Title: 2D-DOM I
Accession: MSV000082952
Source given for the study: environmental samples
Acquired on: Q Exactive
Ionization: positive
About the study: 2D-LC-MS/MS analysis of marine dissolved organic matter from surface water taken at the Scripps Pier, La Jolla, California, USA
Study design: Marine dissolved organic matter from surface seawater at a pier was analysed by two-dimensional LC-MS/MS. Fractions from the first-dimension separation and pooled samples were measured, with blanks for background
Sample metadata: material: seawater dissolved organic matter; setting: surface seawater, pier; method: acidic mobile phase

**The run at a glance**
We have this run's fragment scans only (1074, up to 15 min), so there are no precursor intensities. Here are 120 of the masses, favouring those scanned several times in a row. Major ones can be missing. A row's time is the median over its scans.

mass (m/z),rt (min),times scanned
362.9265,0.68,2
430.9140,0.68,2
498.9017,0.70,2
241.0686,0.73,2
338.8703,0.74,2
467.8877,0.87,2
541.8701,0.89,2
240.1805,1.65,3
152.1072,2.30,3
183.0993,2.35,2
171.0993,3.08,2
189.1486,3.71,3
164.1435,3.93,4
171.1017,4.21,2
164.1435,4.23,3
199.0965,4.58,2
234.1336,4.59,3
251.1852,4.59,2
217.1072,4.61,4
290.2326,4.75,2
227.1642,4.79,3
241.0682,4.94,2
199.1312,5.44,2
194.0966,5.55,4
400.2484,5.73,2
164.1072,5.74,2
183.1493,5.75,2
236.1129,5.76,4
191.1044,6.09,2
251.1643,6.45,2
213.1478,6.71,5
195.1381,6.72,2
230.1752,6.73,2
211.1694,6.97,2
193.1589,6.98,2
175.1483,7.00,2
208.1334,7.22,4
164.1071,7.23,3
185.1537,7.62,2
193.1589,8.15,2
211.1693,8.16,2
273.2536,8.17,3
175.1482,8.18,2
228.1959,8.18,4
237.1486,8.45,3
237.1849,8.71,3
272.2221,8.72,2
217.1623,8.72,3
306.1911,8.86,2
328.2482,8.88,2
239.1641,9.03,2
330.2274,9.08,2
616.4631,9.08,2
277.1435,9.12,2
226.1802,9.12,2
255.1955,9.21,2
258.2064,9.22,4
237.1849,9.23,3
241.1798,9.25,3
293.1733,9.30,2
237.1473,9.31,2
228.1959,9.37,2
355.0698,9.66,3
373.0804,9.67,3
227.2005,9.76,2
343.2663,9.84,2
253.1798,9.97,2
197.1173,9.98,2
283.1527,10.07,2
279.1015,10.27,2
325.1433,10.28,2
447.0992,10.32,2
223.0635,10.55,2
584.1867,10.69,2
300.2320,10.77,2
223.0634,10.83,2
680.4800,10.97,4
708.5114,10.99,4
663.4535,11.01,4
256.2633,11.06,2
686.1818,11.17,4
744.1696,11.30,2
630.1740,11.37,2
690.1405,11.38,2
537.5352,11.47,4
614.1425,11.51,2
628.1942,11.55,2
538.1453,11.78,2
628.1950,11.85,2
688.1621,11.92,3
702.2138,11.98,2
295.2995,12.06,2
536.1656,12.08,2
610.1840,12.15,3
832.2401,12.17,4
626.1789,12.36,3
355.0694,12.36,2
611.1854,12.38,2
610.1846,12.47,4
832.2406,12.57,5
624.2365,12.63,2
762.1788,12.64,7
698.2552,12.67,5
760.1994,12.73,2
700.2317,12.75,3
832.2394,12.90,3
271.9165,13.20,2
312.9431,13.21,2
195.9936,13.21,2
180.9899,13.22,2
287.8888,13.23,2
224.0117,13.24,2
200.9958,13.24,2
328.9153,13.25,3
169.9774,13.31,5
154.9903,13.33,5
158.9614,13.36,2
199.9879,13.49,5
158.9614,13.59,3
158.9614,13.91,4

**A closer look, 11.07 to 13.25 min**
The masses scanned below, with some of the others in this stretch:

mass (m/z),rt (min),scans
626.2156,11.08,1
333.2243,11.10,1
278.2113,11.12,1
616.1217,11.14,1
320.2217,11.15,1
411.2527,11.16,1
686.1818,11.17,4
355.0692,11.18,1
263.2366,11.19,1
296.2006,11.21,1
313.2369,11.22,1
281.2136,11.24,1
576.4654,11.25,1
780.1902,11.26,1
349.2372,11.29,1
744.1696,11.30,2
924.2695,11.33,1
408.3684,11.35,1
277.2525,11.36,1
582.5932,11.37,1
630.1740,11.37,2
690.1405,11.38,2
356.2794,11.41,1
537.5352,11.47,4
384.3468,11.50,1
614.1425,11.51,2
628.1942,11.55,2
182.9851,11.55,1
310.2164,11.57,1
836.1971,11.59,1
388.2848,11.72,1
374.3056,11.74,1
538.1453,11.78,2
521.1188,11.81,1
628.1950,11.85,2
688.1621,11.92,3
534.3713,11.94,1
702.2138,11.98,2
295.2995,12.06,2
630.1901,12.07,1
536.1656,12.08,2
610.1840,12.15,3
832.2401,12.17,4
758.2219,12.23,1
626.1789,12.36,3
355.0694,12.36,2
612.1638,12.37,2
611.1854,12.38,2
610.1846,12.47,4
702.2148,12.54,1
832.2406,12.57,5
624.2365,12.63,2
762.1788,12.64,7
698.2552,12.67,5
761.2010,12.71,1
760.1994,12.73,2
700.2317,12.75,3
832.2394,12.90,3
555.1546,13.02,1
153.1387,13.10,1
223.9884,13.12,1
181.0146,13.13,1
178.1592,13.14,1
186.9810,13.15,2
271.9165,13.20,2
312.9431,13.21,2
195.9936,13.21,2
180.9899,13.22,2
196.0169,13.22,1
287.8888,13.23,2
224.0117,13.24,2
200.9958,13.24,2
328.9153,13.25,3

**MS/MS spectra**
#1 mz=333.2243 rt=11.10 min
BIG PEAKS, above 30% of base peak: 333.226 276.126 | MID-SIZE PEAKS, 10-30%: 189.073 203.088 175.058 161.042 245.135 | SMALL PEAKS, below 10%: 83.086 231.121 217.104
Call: Formula: undetermined. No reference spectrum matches.

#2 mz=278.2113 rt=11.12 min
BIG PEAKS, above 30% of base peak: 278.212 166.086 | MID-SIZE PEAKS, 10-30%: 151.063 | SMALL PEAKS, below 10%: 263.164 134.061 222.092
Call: Best structure, with high confidence: 2-Ethylhexyl 4-(dimethylamino)benzoate, CCCCC(CC)COC(=O)c1ccc(N(C)C)cc1 (C17H27NO2, [M+H]+). Class: Benzene and substituted derivatives.
Candidates for C17H27NO2 [M+H]+, with the chance of each: 2-Ethylhexyl 4-(dimethylamino)benzoate, CCCCC(CC)COC(=O)c1ccc(N(C)C)cc1 93%; something else 7%
Peaks: 278.212: C17H28NO2+ (precursor); 166.086: C9H12NO2+; 151.063: C8H9NO2+•

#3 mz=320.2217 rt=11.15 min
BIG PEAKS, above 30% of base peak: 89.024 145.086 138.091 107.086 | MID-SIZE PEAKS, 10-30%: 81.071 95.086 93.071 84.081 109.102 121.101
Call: The ion is C19H30NO3+.
Peaks: 145.086: C7H13O3+; 138.091: C8H12NO+; 121.101: C9H13+; 109.102: C8H13+; 107.086: C8H11+; 95.086: C7H11+; 93.071: C7H9+; 89.024: C3H5O3+; 84.081: C5H10N+; 81.071: C6H9+

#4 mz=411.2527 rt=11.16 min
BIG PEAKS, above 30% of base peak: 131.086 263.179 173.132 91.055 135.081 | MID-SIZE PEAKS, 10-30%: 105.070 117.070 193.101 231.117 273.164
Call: Ion C26H35O4+, likely [M+H]+ of C26H34O4; structure open.
Peaks: 263.179: C20H23+; 193.101: C15H13+; 173.132: C13H17+; 135.081: C9H11O+; 131.086: C10H11+; 117.070: C9H9+; 105.070: C8H9+; 91.055: C7H7+

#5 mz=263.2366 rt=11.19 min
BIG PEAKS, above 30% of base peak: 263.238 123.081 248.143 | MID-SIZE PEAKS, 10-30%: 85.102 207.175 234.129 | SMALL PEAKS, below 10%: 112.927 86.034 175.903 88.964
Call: Mass differences fit C4H8 to 207.175. Fragments with one fitting formula: 123.081 C8H11O+, 85.102 C6H13+. Formula: undetermined. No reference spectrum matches.

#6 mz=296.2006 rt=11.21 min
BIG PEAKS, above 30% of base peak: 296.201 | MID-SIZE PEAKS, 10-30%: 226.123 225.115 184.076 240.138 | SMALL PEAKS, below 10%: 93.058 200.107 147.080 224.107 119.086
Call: The ion is best explained as C20H26NO+.
Peaks: 296.201: C20H26NO+ (precursor); 240.138: C16H18NO+; 226.123: C15H16NO+; 225.115: C15H15NO+•; 224.107: C15H14NO+; 200.107: C13H14NO+; 184.076: C12H10NO+; 147.080: C10H11O+; 119.086: C9H11+; 93.058: C6H7N+•

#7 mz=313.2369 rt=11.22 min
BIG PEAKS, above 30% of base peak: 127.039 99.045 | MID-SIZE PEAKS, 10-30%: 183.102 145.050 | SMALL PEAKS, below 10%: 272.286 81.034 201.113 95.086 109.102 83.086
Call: Ion C18H33O4+, likely [M+H]+ of C18H32O4; structure open. Class: Fatty Acyls.
Peaks: 183.102: C10H15O3+; 145.050: C6H9O4+; 127.039: C6H7O3+; 99.045: C5H7O2+

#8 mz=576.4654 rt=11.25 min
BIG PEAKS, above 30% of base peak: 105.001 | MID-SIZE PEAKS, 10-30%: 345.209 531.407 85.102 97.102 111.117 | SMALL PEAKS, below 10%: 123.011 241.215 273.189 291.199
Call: Ion C32H66NO5S+, likely [M+NH4]+ of C32H62O5S; structure open. Class: Carboxylic acids and derivatives.
Peaks: 273.189: C15H29O2S+; 123.011: C3H7O3S+; 111.117: C8H15+; 105.001: C3H5O2S+; 97.102: C7H13+; 85.102: C6H13+

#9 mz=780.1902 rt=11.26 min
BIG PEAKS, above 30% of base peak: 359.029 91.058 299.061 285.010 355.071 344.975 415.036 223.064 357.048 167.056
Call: Reads as siloxane background ion.

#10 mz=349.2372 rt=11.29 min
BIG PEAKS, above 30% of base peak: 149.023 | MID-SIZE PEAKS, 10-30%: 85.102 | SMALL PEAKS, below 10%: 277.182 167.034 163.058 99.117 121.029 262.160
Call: Ion C21H33O4+, likely [M+H]+ of C21H32O4; structure open. Class: Benzene and substituted derivatives.
Candidates for C21H32O4 [M+H]+, with the chance of each: 2-tridecoxycarbonylbenzoic acid, CCCCCCCCCCCCCOC(=O)c1ccccc1C(=O)O 12%; 2-O-decan-2-yl 1-O-propyl benzene-1,2-dicarboxylate, CCCCCCCCC(C)OC(=O)c1ccccc1C(=O)OCCC 3%; something else 85%
Peaks: 149.023: C8H5O3+; 85.102: C6H13+

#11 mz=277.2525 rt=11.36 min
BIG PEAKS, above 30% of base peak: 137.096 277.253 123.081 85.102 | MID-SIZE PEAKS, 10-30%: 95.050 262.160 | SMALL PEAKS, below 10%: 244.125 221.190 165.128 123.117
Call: The ion is C19H33O+.
Peaks: 277.253: C19H33O+ (precursor); 221.190: C15H25O+; 165.128: C11H17O+; 137.096: C9H13O+; 123.117: C9H15+; 123.081: C8H11O+; 95.050: C6H7O+; 85.102: C6H13+

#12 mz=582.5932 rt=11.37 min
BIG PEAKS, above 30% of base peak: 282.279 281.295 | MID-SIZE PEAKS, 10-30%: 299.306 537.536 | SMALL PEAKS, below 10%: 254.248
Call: [M+NH4]+ of C36H72N2O2; a weak lead is N-[2-(hexadecanoylamino)ethyl]octadecanamide, CCCCCCCCCCCCCCCCCC(=O)NCCNC(=O)CCCCCCCCCCCCCCC or something close to it.
Peaks: 537.536: C34H69N2O2+; 299.306: C18H39N2O+; 282.279: C18H36NO+; 281.295: C18H37N2+

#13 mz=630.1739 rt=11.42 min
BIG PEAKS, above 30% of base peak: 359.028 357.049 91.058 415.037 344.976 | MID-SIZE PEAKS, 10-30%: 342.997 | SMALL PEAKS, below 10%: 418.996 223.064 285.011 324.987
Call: Reads as siloxane background ion.

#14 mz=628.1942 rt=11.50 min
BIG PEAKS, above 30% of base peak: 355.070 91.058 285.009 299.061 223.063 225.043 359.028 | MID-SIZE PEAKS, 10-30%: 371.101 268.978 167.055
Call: Reads as siloxane background ion.

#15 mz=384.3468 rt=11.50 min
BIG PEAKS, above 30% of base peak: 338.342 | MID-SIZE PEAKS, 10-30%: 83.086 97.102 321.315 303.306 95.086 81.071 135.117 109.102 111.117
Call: Ion C23H46NO3+, likely [M+H]+ of C23H45NO3; structure open.
Candidates for C23H45NO3 [M+H]+, with the chance of each: 23-amino-23-oxotricosanoic acid, NC(=O)CCCCCCCCCCCCCCCCCCCCCC(=O)O 14%; something else 86%
Peaks: 338.342: C22H44NO+; 321.315: C22H41O+; 303.306: C22H39+; 135.117: C10H15+; 111.117: C8H15+; 109.102: C8H13+; 97.102: C7H13+; 95.086: C7H11+; 83.086: C6H11+; 81.071: C6H9+

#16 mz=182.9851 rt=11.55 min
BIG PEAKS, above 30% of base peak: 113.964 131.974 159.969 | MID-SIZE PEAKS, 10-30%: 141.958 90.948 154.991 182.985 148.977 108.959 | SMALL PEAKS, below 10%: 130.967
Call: Reads as inorganic or metal-containing ion.

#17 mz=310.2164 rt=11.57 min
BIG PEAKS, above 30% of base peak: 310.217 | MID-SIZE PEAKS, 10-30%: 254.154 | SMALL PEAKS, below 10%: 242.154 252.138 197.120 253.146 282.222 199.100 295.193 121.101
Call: Ion C21H28NO+, likely [M+H]+ of C21H27NO; structure open.
Peaks: 310.217: C21H28NO+ (precursor); 282.222: C20H28N+; 254.154: C17H20NO+; 253.146: C17H19NO+•; 252.138: C17H18NO+; 242.154: C16H20NO+; 197.120: C14H15N+•; 121.101: C9H13+

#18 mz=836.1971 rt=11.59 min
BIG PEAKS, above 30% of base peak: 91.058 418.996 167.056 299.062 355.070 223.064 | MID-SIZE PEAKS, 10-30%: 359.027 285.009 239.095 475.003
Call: Reads as siloxane background ion.

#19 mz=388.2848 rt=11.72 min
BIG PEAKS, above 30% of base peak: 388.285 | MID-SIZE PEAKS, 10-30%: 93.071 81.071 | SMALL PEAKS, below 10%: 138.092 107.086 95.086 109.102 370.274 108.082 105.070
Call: The ion is C24H38NO3+.
Peaks: 388.285: C24H38NO3+ (precursor); 370.274: C24H36NO2+; 138.092: C8H12NO+; 109.102: C8H13+; 108.082: C7H10N+; 107.086: C8H11+; 105.070: C8H9+; 95.086: C7H11+; 93.071: C7H9+; 81.071: C6H9+

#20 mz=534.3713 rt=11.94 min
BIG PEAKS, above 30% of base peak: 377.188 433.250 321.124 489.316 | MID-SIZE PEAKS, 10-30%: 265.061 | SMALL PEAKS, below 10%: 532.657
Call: Mass differences fit C2H7N to 489.316. Formula candidates: C31H53NO4P+, score 0.16. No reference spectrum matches.

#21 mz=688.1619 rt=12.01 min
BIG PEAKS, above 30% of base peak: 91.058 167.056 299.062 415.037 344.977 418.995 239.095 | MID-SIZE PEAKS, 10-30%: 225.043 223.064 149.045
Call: Reads as siloxane background ion.

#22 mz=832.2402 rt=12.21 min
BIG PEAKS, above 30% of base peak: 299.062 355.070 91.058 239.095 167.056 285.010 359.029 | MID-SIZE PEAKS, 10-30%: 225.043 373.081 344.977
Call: Reads as siloxane background ion.

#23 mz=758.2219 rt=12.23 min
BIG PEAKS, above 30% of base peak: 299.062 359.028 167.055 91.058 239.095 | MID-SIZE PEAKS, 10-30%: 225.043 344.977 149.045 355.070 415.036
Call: Reads as siloxane background ion.

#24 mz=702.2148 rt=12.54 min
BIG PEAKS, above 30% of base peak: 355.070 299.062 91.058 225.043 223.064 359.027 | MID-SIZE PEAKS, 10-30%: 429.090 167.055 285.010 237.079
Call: Reads as siloxane background ion.

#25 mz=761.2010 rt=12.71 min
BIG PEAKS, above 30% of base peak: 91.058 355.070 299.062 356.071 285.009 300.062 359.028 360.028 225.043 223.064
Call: Reads as siloxane background ion.

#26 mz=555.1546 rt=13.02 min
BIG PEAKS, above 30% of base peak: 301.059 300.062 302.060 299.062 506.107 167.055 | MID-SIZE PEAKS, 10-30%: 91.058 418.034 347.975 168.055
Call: Fragments with one fitting formula: 168.055 C10H6N3+. Formula: undetermined. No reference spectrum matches.

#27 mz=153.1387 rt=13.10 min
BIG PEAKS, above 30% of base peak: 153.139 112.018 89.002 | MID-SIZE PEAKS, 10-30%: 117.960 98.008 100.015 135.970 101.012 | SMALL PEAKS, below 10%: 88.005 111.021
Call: Ion formula probably C9H17N2+. Another ion of the same compound would help confirm this. Some main peaks are unassigned, so the spectrum may be mixed.

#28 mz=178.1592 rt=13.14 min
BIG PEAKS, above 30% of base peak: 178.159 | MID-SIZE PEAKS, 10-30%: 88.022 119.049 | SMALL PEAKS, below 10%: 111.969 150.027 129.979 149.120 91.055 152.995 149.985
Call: Ion formula probably C12H20N+.

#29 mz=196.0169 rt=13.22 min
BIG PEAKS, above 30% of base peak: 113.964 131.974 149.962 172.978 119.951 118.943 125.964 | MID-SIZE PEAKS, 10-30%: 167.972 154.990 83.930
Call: Reads as inorganic or metal-containing ion.

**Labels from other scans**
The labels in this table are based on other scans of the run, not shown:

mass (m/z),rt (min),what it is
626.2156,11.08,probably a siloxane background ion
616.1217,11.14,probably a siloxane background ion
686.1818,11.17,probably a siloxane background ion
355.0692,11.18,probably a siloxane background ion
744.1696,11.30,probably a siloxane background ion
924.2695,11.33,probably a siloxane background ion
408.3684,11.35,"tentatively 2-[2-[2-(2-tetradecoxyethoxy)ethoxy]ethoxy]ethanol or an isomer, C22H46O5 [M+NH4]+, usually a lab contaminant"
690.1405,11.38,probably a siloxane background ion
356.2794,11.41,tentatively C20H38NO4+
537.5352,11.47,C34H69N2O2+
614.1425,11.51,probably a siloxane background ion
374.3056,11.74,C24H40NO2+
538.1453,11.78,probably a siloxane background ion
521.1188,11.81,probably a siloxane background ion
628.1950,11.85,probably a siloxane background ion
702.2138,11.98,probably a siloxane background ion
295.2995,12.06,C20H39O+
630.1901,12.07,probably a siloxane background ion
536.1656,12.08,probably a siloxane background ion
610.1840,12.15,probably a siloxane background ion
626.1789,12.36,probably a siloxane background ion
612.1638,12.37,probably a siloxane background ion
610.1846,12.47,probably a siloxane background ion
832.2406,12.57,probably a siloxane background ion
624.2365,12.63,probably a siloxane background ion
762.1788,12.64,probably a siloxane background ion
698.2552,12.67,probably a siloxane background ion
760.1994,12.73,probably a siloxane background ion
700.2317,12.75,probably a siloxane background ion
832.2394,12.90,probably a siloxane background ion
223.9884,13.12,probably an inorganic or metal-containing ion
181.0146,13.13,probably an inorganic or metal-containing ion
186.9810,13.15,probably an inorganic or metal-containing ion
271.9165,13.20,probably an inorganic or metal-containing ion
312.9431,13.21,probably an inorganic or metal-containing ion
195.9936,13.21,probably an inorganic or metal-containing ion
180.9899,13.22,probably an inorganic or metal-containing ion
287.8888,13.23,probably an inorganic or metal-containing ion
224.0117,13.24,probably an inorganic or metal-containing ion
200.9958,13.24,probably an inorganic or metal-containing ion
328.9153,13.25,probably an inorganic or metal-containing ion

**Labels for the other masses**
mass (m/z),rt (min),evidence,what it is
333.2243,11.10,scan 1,unlabelled
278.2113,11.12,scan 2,"2-Ethylhexyl 4-(dimethylamino)benzoate, C17H27NO2 [M+H]+"
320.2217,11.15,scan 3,C19H30NO3+
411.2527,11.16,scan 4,probably C26H34O4 [M+H]+
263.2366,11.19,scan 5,unlabelled
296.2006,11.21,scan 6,C20H26NO+
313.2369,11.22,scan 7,probably C18H32O4 [M+H]+
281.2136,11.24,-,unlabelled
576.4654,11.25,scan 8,probably C32H62O5S [M+NH4]+
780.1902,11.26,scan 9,probably a siloxane background ion
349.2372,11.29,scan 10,probably C21H32O4 [M+H]+
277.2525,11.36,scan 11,C19H33O+
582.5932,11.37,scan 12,"tentatively N-[2-(hexadecanoylamino)ethyl]octadecanamide or an isomer, C36H72N2O2 [M+NH4]+, usually a lab contaminant"
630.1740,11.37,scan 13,probably a siloxane background ion
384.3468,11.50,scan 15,probably C23H45NO3 [M+H]+
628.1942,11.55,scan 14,probably a siloxane background ion
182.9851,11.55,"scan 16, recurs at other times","probably an inorganic or metal-containing ion (perhaps background, or a peak's tail)"
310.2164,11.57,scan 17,probably C21H27NO [M+H]+
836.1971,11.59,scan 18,probably a siloxane background ion
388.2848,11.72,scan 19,C24H38NO3+
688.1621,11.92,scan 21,probably a siloxane background ion
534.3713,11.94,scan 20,unlabelled
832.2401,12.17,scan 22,probably a siloxane background ion
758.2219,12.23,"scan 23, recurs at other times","probably a siloxane background ion (perhaps background, or a peak's tail)"
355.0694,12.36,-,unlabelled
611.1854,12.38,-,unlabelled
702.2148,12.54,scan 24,probably a siloxane background ion
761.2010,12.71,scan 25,probably a siloxane background ion
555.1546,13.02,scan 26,unlabelled
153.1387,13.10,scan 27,tentatively C9H17N2+ (the spectrum may be mixed)
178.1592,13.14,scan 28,tentatively C12H20N+
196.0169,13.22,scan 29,probably an inorganic or metal-containing ion